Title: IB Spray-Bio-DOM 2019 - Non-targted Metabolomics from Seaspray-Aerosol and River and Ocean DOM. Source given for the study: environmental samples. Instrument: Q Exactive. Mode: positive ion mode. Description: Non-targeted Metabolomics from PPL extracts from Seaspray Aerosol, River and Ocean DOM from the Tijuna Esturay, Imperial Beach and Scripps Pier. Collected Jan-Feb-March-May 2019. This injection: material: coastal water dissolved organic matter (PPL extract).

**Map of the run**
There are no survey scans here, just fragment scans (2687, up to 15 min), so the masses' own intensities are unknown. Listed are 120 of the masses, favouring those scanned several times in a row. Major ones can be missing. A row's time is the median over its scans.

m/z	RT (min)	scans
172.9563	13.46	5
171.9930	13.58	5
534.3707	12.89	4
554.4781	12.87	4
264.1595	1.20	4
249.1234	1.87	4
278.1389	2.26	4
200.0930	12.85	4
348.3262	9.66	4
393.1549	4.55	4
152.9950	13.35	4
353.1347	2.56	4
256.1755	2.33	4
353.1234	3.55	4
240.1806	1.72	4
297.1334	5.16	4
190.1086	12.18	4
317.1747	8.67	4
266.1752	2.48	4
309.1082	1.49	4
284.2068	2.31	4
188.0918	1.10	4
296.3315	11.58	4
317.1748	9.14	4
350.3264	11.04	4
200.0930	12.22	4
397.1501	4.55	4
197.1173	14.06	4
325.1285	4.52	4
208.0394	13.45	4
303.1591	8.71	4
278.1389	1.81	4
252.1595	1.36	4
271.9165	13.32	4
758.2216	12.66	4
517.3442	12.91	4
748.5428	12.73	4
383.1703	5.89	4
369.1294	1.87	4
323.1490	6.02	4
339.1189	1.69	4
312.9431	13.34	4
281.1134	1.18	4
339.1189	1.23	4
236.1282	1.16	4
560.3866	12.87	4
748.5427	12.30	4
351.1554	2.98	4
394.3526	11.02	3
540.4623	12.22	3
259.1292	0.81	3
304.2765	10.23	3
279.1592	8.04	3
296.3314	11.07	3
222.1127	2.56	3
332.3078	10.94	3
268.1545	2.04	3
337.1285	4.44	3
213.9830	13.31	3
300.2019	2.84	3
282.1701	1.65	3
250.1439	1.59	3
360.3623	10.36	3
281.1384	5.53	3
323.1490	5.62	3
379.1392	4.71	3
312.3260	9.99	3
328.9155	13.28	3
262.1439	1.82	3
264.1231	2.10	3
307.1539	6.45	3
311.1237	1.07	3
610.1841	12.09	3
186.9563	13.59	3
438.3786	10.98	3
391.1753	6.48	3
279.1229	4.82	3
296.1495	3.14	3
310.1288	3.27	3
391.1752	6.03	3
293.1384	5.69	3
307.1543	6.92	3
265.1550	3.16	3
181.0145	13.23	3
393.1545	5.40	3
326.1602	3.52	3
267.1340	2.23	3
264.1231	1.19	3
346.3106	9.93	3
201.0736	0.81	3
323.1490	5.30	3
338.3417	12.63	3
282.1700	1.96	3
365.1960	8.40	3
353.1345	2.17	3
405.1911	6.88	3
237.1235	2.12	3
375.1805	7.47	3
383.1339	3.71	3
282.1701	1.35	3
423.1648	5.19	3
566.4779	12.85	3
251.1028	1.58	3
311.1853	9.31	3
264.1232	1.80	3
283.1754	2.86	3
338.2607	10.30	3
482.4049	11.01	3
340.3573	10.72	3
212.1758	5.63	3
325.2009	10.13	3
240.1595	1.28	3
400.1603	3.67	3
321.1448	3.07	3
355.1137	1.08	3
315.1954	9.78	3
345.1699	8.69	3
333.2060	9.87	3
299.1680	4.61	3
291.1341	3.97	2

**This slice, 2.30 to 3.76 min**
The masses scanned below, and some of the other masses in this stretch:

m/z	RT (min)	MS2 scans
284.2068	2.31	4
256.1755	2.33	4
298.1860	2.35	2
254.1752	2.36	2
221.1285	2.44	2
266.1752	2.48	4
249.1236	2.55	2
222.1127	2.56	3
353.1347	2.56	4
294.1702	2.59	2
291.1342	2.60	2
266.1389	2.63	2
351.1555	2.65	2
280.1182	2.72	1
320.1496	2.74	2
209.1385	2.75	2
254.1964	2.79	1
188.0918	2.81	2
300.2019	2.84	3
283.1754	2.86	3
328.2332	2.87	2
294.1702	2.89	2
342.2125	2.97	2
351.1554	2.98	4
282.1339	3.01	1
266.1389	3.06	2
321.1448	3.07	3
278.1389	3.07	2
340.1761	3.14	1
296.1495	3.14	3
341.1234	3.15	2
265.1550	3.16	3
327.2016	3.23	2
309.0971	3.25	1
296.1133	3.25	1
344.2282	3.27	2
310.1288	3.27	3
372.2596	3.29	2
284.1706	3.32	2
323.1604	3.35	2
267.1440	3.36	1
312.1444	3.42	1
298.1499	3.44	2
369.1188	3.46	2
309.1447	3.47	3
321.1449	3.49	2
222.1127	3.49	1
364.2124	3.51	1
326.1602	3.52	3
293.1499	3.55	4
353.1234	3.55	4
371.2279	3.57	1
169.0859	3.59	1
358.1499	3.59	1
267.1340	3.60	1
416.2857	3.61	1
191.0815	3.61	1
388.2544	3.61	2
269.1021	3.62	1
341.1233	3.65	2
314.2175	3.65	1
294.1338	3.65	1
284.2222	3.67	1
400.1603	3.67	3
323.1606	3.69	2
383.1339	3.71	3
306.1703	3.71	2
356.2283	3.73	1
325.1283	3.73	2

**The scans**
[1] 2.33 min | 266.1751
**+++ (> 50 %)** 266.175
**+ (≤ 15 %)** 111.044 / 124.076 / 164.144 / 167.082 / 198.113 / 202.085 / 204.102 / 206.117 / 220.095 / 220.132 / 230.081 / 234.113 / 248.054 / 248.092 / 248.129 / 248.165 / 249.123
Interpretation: Best ion formula, uncertain: C15H24NO3+.

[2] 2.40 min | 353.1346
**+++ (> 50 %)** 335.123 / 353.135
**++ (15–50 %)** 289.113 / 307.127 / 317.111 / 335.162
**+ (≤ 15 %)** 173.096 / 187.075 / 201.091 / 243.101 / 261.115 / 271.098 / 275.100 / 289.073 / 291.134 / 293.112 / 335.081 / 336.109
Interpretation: Best ion formula, uncertain: C16H21N2O7+.

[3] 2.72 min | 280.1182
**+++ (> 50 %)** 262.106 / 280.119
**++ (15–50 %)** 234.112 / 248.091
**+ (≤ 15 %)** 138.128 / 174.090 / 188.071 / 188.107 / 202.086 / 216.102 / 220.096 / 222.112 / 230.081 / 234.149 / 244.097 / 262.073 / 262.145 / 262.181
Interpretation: Composition C14H18NO5+; not identified further.

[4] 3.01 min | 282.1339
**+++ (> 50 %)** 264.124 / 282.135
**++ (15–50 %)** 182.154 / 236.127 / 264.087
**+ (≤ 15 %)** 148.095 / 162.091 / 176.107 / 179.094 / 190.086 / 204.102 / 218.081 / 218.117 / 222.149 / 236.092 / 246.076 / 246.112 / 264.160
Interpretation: Likely formula C14H19NO5 ([M+H]+, ion C14H20NO5+). Estimated probability 0.86.
Assigned peaks: 282.135 = precursor; 264.124 = C14H18NO4+ (H2O lost); 246.112 = C14H16NO3+ (2 H2O lost); 236.127 = C13H18NO3+ (CH2O2 lost); 236.092 = C12H14NO4+ (C2H6O lost); 218.117 = C13H16NO2+ (CH2O2 + H2O lost); 218.081 = C12H12NO3+; 204.102 = C12H14NO2+ (C2H6O3 lost); 190.086 = C11H12NO2+ (C3H8O3 lost); 182.154 = C11H20NO+ (C3O4 lost); 179.094 = C10H13NO2+•; 176.107 = C11H14NO+ (C3H6O4 lost); 162.091 = C10H12NO+ (C4H8O4 lost)

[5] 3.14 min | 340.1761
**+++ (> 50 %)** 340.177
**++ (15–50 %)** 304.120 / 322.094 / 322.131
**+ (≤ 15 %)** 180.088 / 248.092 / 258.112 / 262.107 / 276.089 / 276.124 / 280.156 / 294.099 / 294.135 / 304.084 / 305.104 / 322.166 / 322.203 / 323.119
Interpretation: Best ion formula, uncertain: C17H26NO6+. This ion alone may not settle the call.

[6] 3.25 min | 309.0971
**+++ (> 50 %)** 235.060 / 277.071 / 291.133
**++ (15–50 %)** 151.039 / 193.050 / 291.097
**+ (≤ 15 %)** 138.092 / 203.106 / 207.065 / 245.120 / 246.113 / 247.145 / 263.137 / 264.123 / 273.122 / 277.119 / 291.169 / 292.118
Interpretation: Likely formula C15H16O7 ([M+H]+, ion C15H17O7+). Estimated probability 0.85.
Assigned peaks: 277.071 = C14H13O6+ (CH4O lost); 235.060 = C12H11O5+ (C3H6O2 lost); 207.065 = C11H11O4+ (C4H6O3 lost); 193.050 = C10H9O4+ (C5H8O3 lost); 151.039 = C8H7O3+ (C7H10O4 lost)

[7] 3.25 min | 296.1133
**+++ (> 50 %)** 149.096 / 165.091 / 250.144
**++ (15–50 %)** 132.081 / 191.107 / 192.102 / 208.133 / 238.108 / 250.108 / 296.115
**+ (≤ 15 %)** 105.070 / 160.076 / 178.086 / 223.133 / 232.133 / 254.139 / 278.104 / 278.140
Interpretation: Best ion formula, uncertain: C14H18NO6+. Estimated probability 0.52.
Assigned peaks: 296.115 = precursor; 250.108 = C13H16NO4+ (CH2O2 lost); 238.108 = C12H16NO4+ (C2H2O2 lost); 208.133 = C12H18NO2+ (C2O4 lost); 192.102 = C11H14NO2+ (C3H4O4 lost); 191.107 = C12H15O2+ (C2H3NO4 lost); 178.086 = C10H12NO2+ (C4H6O4 lost); 165.091 = C10H13O2+ (C4H5NO4 lost); 160.076 = C10H10NO+ (C4H8O5 lost); 149.096 = C10H13O+ (C4H5NO5 lost); 132.081 = C9H10N+ (C5H8O6 lost); 105.070 = C8H9+ (C6H9NO6 lost)

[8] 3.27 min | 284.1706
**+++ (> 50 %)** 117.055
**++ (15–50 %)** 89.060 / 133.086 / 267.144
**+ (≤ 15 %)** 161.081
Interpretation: [M+NH4]+ of C11H22O7; best candidate, uncertain: COC(=O)COCCOCCOCCOCCO. Estimated probability 0.69. Likely class: Carboxylic acids and derivatives.
Chance of each structure for C11H22O7 [M+NH4]+: COC(=O)COCCOCCOCCOCCO, p=0.69; other, p=0.31
Assigned peaks: 267.144 = C11H23O7+ (NH3 lost); 133.086 = C6H13O3+ (C5H13NO4 lost); 117.055 = C5H9O3+; 89.060 = C4H9O2+ (C7H17NO5 lost)

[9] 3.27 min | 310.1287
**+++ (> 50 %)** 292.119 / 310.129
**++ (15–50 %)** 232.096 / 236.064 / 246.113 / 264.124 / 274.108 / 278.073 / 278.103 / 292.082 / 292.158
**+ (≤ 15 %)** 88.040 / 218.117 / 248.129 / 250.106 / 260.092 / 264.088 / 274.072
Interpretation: Likely formula C15H19NO6 ([M+H]+, ion C15H20NO6+). Estimated probability 0.91.
Assigned peaks: 310.129 = precursor; 292.119 = C15H18NO5+ (H2O lost); 278.103 = C14H16NO5+ (CH4O lost); 274.108 = C15H16NO4+ (2 H2O lost); 264.124 = C14H18NO4+ (CH2O2 lost); 260.092 = C14H14NO4+; 248.129 = C14H18NO3+ (CH2O3 lost); 246.113 = C14H16NO3+ (CH2O2 + H2O lost); 232.096 = C13H14NO3+ (C2H6O3 lost); 218.117 = C13H16NO2+ (C2H4O4 lost); 88.040 = C3H6NO2+

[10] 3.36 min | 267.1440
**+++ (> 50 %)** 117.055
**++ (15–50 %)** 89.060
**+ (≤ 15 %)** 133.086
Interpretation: Appears at about the same time as scan 8, and the two masses fit one molecule, C11H22O7, as [M+NH4]+ there and [M+H]+ here. So this ion is probably C11H23O7+.
Chance of each structure for C11H22O7 [M+H]+: COC(=O)COCCOCCOCCOCCO, p=0.37; other, p=0.63
Assigned peaks: 133.086 = C6H13O3+ (C5H10O4 lost); 117.055 = C5H9O3+ (C6H14O4 lost); 89.060 = C4H9O2+ (C7H14O5 lost)

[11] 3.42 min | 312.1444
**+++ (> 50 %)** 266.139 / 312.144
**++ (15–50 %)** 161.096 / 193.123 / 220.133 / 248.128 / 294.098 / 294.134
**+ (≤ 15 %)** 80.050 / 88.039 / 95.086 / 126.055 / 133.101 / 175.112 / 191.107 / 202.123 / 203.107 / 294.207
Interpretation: Likely formula C15H21NO6 ([M+H]+, ion C15H22NO6+). Estimated probability 0.99.
Chance of each structure for C15H21NO6 [M+H]+: Domoic acid, CC(=CC=CC(C)C(=O)O)C1CNC(C(=O)O)C1CC(=O)O, p=0.11; other, p=0.89
Assigned peaks: 312.144 = precursor; 294.134 = C15H20NO5+ (H2O lost); 266.139 = C14H20NO4+ (CH2O2 lost); 248.128 = C14H18NO3+ (CH2O2 + H2O lost); 220.133 = C13H18NO2+ (C2H4O4 lost); 203.107 = C13H15O2+ (C2H7NO4 lost); 202.123 = C13H16NO+ (C2H6O5 lost); 193.123 = C12H17O2+ (C3H5NO4 lost); 191.107 = C12H15O2+ (C3H7NO4 lost); 175.112 = C12H15O+ (C3H7NO5 lost); 161.096 = C11H13O+ (C4H9NO5 lost); 133.101 = C10H13+ (C5H9NO6 lost); 126.055 = C6H8NO2+ (C9H14O4 lost); 95.086 = C7H11+; 88.039 = C3H6NO2+; 80.050 = C5H6N+

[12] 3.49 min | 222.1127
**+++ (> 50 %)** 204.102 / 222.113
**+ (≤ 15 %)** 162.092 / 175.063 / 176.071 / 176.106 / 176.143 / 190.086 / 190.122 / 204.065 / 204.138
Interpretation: Likely formula C12H15NO3 ([M+H]+, ion C12H16NO3+). Estimated probability 0.93.
Assigned peaks: 222.113 = precursor; 204.102 = C12H14NO2+ (H2O lost); 190.086 = C11H12NO2+ (CH4O lost); 176.106 = C11H14NO+ (CH2O2 lost); 176.071 = C10H10NO2+ (C2H6O lost); 175.063 = C10H9NO2+•; 162.092 = C10H12NO+ (C2H4O2 lost)

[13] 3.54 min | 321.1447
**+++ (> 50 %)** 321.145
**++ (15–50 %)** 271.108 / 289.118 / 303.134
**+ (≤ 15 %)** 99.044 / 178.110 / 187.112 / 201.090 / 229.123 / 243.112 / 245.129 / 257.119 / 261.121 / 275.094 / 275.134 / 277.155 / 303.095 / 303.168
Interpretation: Composition C16H21N2O5+; not identified further. Estimated probability 0.97.
Assigned peaks: 321.145 = precursor; 303.134 = C16H19N2O4+ (H2O lost); 289.118 = C15H17N2O4+ (CH4O lost); 277.155 = C15H21N2O3+ (CO2 lost); 271.108 = C15H15N2O3+; 245.129 = C14H17N2O2+ (C2H4O3 lost); 243.112 = C14H15N2O2+ (C2H6O3 lost); 229.123 = C15H17O2+ (CH4N2O3 lost); 201.090 = C13H13O2+ (C3H8N2O3 lost); 187.112 = C13H15O+ (C3H6N2O4 lost); 178.110 = C10H14N2O+•; 99.044 = C5H7O2+

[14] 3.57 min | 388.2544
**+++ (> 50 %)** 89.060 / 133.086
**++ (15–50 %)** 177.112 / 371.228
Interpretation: [M+NH4]+ of C16H34O9; best candidate, uncertain: Octaethylene glycol, OCCOCCOCCOCCOCCOCCOCCOCCO. Estimated probability 0.60. Likely class: Organooxygen compounds.
Chance of each structure for C16H34O9 [M+NH4]+: Octaethylene glycol, OCCOCCOCCOCCOCCOCCOCCOCCO, p=0.60; other, p=0.40
Assigned peaks: 371.228 = C16H35O9+ (NH3 lost); 177.112 = C8H17O4+; 133.086 = C6H13O3+; 89.060 = C4H9O2+

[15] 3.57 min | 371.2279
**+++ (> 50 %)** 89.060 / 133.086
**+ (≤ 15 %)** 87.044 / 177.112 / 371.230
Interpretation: Appears at about the same time as scan 14, and the two masses fit one molecule, C16H34O9, as [M+NH4]+ there and [M+H]+ here. So this ion is probably C16H35O9+.
Assigned peaks: 371.230 = precursor; 177.112 = C8H17O4+ (C8H18O5 lost); 133.086 = C6H13O3+; 89.060 = C4H9O2+; 87.044 = C4H7O2+

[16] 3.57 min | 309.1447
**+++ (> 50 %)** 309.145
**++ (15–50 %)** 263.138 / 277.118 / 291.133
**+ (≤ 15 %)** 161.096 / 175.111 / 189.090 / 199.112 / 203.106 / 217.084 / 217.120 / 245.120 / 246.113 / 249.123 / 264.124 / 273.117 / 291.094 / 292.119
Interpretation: Composition C15H21N2O5+; not identified further. Estimated probability 0.94.
Assigned peaks: 309.145 = precursor; 292.119 = C15H18NO5+ (NH3 lost); 291.133 = C15H19N2O4+ (H2O lost); 277.118 = C14H17N2O4+ (CH4O lost); 264.124 = C14H18NO4+ (CH3NO lost); 249.123 = C13H17N2O3+ (C2H4O2 lost); 246.113 = C14H16NO3+ (CH5NO2 lost); 199.112 = C14H15O+ (CH6N2O4 lost); 189.090 = C12H13O2+ (C3H8N2O3 lost); 175.111 = C12H15O+ (C3H6N2O4 lost); 161.096 = C11H13O+ (C4H8N2O4 lost)

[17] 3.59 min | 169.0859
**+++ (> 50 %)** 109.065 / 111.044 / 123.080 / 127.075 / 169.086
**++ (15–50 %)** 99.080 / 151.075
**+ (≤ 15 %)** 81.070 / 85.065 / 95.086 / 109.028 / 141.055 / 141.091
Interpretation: Likely formula C9H12O3 ([M+H]+, ion C9H13O3+). Estimated probability 0.83.
Chance of each structure for C9H12O3 [M+H]+: 3-methyl-2-(3-oxobutyl)-2H-furan-5-one, CC(=O)CCC1OC(=O)C=C1C, p=0.22; 3,5-dimethyl-5-(2-oxopropyl)furan-2-one, CC(=O)CC1(C)C=C(C)C(=O)O1, p=0.04; 8-oxaspiro[4.5]decane-7,9-dione, O=C1CC2(CCCC2)CC(=O)O1, p=0.03; other, p=0.71
Assigned peaks: 169.086 = precursor; 151.075 = C9H11O2+ (H2O lost); 141.091 = C8H13O2+ (CO lost); 141.055 = C7H9O3+ (C2H4 lost); 127.075 = C7H11O2+ (C2H2O lost); 123.080 = C8H11O+ (CH2O2 lost); 111.044 = C6H7O2+ (C3H6O lost); 109.065 = C7H9O+ (C2H4O2 lost); 109.028 = C6H5O2+ (C3H8O lost); 99.080 = C6H11O+ (C3H2O2 lost); 95.086 = C7H11+ (C2H2O3 lost); 85.065 = C5H9O+ (C4H4O2 lost); 81.070 = C6H9+ (C3H4O3 lost)

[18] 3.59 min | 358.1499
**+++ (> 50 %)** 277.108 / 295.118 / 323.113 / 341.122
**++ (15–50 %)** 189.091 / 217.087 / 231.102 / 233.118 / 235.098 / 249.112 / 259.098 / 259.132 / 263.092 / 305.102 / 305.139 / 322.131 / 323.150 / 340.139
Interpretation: Composition C16H24NO8+; not identified further. Estimated probability 1.00.
Assigned peaks: 340.139 = C16H22NO7+ (H2O lost); 323.113 = C16H19O7+ (H2O + NH3 lost); 305.102 = C16H17O6+ (2 H2O + NH3 lost); 295.118 = C15H19O6+ (CH5NO2 lost); 277.108 = C15H17O5+; 263.092 = C14H15O5+; 249.112 = C14H17O4+ (C2H7NO4 lost); 233.118 = C14H17O3+ (C2H7NO5 lost); 231.102 = C14H15O3+; 217.087 = C13H13O3+; 189.091 = C12H13O2+ (C4H11NO6 lost)

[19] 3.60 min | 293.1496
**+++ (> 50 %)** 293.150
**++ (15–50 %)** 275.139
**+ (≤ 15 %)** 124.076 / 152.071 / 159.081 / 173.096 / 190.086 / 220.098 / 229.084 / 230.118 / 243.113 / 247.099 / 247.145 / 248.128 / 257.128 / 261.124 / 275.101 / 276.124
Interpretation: Composition C15H21N2O4+; not identified further. Estimated probability 0.99.
Assigned peaks: 293.150 = precursor; 276.124 = C15H18NO4+ (NH3 lost); 275.139 = C15H19N2O3+ (H2O lost); 261.124 = C14H17N2O3+ (CH4O lost); 257.128 = C15H17N2O2+ (2 H2O lost); 248.128 = C14H18NO3+ (CH3NO lost); 247.145 = C14H19N2O2+ (CH2O2 lost); 243.113 = C14H15N2O2+; 230.118 = C14H16NO2+ (CH5NO2 lost); 190.086 = C11H12NO2+ (C4H9NO2 lost); 173.096 = C12H13O+ (C3H8N2O3 lost); 159.081 = C11H11O+ (C4H10N2O3 lost); 152.071 = C8H10NO2+ (C7H11NO2 lost); 124.076 = C7H10NO+ (C8H11NO3 lost)

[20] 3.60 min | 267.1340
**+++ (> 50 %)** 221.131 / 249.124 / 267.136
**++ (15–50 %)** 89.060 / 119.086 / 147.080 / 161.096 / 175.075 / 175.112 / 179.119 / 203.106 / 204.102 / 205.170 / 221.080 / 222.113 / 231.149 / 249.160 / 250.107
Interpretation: Composition C13H19N2O4+; not identified further. This scan alone may not settle the call. Estimated probability 0.96.
Assigned peaks: 267.136 = precursor; 250.107 = C13H16NO4+ (NH3 lost); 249.124 = C13H17N2O3+ (H2O lost); 222.113 = C12H16NO3+ (CH3NO lost); 221.080 = C12H13O4+ (CH6N2 lost); 204.102 = C12H14NO2+ (CH5NO2 lost); 179.119 = C10H15N2O+ (C3H4O3 lost); 175.112 = C12H15O+ (CH4N2O3 lost); 175.075 = C11H11O2+ (C2H8N2O2 lost); 161.096 = C11H13O+ (C2H6N2O3 lost); 147.080 = C10H11O+ (C3H8N2O3 lost); 119.086 = C9H11+ (C4H8N2O4 lost); 89.060 = C4H9O2+ (C9H10N2O2 lost)

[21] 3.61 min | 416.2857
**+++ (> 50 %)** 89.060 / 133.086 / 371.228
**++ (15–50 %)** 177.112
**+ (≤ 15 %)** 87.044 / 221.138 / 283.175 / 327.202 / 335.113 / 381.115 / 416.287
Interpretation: Likely formula C18H38O9 ([M+NH4]+, ion C18H42NO9+). Estimated probability 0.96. Likely class: Organooxygen compounds.
Assigned peaks: 416.287 = precursor; 371.228 = C16H35O9+ (C2H7N lost); 327.202 = C14H31O8+ (C4H11NO lost); 283.175 = C12H27O7+ (C6H15NO2 lost); 221.138 = C10H21O5+; 177.112 = C8H17O4+; 133.086 = C6H13O3+; 89.060 = C4H9O2+; 87.044 = C4H7O2+

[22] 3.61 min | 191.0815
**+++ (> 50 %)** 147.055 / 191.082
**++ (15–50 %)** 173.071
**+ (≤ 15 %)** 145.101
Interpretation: Likely formula C10H10N2O2 ([M+H]+, ion C10H11N2O2+). Estimated probability 0.90.
Chance of each structure for C10H10N2O2 [M+H]+: 3-(2-Hydroxyethyl)quinazolin-4(3H)-one, O=c1c2ccccc2ncn1CCO, p=0.11; 2-[(1S)-1-hydroxyethyl]-1H-quinazolin-4-one, CC(O)c1nc(O)c2ccccc2n1, p=0.05; other, p=0.84
Assigned peaks: 191.082 = precursor; 173.071 = C10H9N2O+ (H2O lost); 147.055 = C8H7N2O+ (C2H4O lost)

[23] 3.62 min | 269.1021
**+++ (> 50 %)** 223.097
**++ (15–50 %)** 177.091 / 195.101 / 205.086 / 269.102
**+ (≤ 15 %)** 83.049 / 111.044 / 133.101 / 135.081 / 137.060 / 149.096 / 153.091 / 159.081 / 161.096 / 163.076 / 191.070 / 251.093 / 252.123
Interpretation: Likely formula C13H16O6 ([M+H]+, ion C13H17O6+). Estimated probability 0.88.
Assigned peaks: 269.102 = precursor; 223.097 = C12H15O4+ (CH2O2 lost); 205.086 = C12H13O3+ (CH2O2 + H2O lost); 195.101 = C11H15O3+ (C2H2O3 lost); 191.070 = C11H11O3+ (C2H6O3 lost); 177.091 = C11H13O2+ (C2H4O4 lost); 163.076 = C10H11O2+ (C3H6O4 lost); 161.096 = C11H13O+ (C2H4O5 lost); 159.081 = C11H11O+ (C2H6O5 lost); 153.091 = C9H13O2+ (C4H4O4 lost); 149.096 = C10H13O+ (C3H4O5 lost); 137.060 = C8H9O2+ (C5H8O4 lost); 135.081 = C9H11O+ (C4H6O5 lost); 133.101 = C10H13+ (C3H4O6 lost); 111.044 = C6H7O2+ (C7H10O4 lost); 83.049 = C5H7O+ (C8H10O5 lost)

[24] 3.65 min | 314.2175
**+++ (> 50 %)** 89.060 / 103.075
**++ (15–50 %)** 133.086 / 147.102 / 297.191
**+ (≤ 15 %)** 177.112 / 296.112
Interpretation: Likely formula C13H28O7 ([M+NH4]+, ion C13H32NO7+). Estimated probability 1.00.
Chance of each structure for C13H28O7 [M+NH4]+: hexaethylene glycol monomethyl ether, COCCOCCOCCOCCOCCOCCO, p=0.46; other, p=0.54
Assigned peaks: 297.191 = C13H29O7+ (NH3 lost); 147.102 = C7H15O3+; 133.086 = C6H13O3+; 103.075 = C5H11O2+; 89.060 = C4H9O2+

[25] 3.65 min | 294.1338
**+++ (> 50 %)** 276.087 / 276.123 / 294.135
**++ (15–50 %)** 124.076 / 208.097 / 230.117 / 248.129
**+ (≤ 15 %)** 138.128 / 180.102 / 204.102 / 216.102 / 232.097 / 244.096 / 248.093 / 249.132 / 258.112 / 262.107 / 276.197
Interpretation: Composition C15H20NO5+; not identified further. Estimated probability 1.00.
Assigned peaks: 294.135 = precursor; 276.123 = C15H18NO4+ (H2O lost); 262.107 = C14H16NO4+ (CH4O lost); 258.112 = C15H16NO3+ (2 H2O lost); 248.129 = C14H18NO3+ (CH2O2 lost); 244.096 = C14H14NO3+; 232.097 = C13H14NO3+ (C2H6O2 lost); 230.117 = C14H16NO2+ (CH2O2 + H2O lost); 216.102 = C13H14NO2+ (C2H6O3 lost); 208.097 = C11H14NO3+ (C4H6O2 lost); 204.102 = C12H14NO2+ (C3H6O3 lost); 180.102 = C10H14NO2+ (C5H6O3 lost); 138.128 = C9H16N+ (C6H4O5 lost); 124.076 = C7H10NO+ (C8H10O4 lost)

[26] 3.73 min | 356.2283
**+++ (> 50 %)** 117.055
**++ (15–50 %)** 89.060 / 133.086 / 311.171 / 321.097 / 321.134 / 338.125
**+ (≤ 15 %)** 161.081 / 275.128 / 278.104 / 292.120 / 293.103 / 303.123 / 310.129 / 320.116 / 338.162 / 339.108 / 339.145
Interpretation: Likely formula C15H30O8 ([M+NH4]+, ion C15H34NO8+). Estimated probability 0.94.
Assigned peaks: 311.171 = C13H27O8+ (C2H7N lost); 161.081 = C7H13O4+; 133.086 = C6H13O3+; 117.055 = C5H9O3+; 89.060 = C4H9O2+

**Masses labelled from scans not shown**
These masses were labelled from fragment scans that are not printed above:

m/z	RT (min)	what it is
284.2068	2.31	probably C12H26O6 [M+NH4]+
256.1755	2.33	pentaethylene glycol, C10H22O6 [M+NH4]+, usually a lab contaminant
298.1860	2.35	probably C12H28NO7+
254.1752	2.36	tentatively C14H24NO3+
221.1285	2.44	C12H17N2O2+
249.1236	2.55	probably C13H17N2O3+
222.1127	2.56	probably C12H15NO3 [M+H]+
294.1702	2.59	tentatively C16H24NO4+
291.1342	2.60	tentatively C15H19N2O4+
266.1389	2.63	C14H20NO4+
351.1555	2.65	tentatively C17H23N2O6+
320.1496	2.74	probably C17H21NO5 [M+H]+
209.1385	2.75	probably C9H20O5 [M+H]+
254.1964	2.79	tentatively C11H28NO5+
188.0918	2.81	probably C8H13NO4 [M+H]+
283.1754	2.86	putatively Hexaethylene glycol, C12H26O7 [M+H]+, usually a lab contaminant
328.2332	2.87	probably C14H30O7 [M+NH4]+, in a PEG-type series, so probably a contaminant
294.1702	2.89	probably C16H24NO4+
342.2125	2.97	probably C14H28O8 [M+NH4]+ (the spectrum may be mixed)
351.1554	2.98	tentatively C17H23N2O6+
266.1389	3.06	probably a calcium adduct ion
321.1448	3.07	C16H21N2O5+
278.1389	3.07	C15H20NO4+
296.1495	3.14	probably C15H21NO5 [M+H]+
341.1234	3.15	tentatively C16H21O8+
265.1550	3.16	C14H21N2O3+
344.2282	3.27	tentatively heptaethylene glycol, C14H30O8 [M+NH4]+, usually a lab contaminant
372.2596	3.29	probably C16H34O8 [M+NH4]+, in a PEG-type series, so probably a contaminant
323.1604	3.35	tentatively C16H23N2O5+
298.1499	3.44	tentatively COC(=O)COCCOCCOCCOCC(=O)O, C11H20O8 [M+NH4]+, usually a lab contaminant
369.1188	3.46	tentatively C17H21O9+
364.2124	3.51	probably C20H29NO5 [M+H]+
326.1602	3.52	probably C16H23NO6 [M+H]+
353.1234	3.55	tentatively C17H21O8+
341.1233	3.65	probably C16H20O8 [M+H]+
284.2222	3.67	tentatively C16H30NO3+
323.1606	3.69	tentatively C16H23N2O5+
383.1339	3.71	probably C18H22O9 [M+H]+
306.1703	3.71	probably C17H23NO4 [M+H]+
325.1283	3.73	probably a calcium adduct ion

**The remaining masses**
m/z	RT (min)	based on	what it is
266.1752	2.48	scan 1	tentatively C15H24NO3+
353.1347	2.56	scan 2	tentatively C16H21N2O7+
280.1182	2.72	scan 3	probably C14H18NO5+
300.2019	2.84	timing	probably [M+NH4]+ of the molecule that gives 283.1754 (putatively Hexaethylene glycol), usually a lab contaminant
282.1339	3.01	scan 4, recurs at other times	probably C14H19NO5 [M+H]+ (perhaps background, or a peak's tail)
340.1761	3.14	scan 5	tentatively C17H26NO6+
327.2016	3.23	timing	probably [M+H]+ of the molecule that gives 344.2282 (tentatively heptaethylene glycol), usually a lab contaminant
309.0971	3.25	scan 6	probably C15H16O7 [M+H]+
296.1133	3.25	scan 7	tentatively C14H18NO6+
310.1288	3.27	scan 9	probably C15H19NO6 [M+H]+
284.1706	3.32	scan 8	tentatively COC(=O)COCCOCCOCCOCCO, C11H22O7 [M+NH4]+, usually a lab contaminant
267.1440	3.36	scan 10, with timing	probably [M+H]+ of the molecule that gives 284.1706 (tentatively COC(=O)COCCOCCOCCOCCO), usually a lab contaminant
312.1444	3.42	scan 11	probably C15H21NO6 [M+H]+
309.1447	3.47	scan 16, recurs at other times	C15H21N2O5+ (perhaps background, or a peak's tail)
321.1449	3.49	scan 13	C16H21N2O5+
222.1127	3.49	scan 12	probably C12H15NO3 [M+H]+
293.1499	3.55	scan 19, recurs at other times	C15H21N2O4+ (perhaps background, or a peak's tail)
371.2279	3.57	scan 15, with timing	probably [M+H]+ of the molecule that gives 388.2544 (tentatively Octaethylene glycol), usually a lab contaminant
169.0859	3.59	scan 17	probably C9H12O3 [M+H]+
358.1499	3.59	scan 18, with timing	probably [M+NH4]+ of the molecule that gives 341.1233 (C16H20O8)
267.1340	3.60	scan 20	probably C13H19N2O4+
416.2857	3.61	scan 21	probably C18H38O9 [M+NH4]+, in a PEG-type series, so probably a contaminant
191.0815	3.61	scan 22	probably C10H10N2O2 [M+H]+
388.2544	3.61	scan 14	tentatively Octaethylene glycol, C16H34O9 [M+NH4]+, usually a lab contaminant
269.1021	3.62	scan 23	probably C13H16O6 [M+H]+
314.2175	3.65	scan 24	probably C13H28O7 [M+NH4]+
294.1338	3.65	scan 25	C15H20NO5+
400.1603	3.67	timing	probably [M+NH4]+ of the molecule that gives 383.1339 (C18H22O9)
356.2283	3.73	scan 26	probably C15H30O8 [M+NH4]+, in a PEG-type series, so probably a contaminant

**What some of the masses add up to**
- At 2.86 min, 2 masses probably come from one molecule, putatively Hexaethylene glycol (C12H26O7), usually a lab contaminant: 283.1754 [M+H]+ and 300.2019 [M+NH4]+.
- At 3.27 min, 2 masses probably come from one molecule, tentatively heptaethylene glycol (C14H30O8), usually a lab contaminant: 344.2282 [M+NH4]+ and 327.2016 [M+H]+.
- At 3.32 min, 2 masses probably come from one molecule, tentatively COC(=O)COCCOCCOCCOCCO (C11H22O7), usually a lab contaminant: 284.1706 [M+NH4]+ and 267.1440 [M+H]+.
- At 3.61 min, 2 masses probably come from one molecule, tentatively Octaethylene glycol (C16H34O9), usually a lab contaminant: 388.2544 [M+NH4]+ and 371.2279 [M+H]+.
- At 3.65 min, 2 masses probably come from one molecule, C16H20O8: 341.1233 [M+H]+ and 358.1499 [M+NH4]+.
- At 3.71 min, 2 masses probably come from one molecule, C18H22O9: 383.1339 [M+H]+ and 400.1603 [M+NH4]+.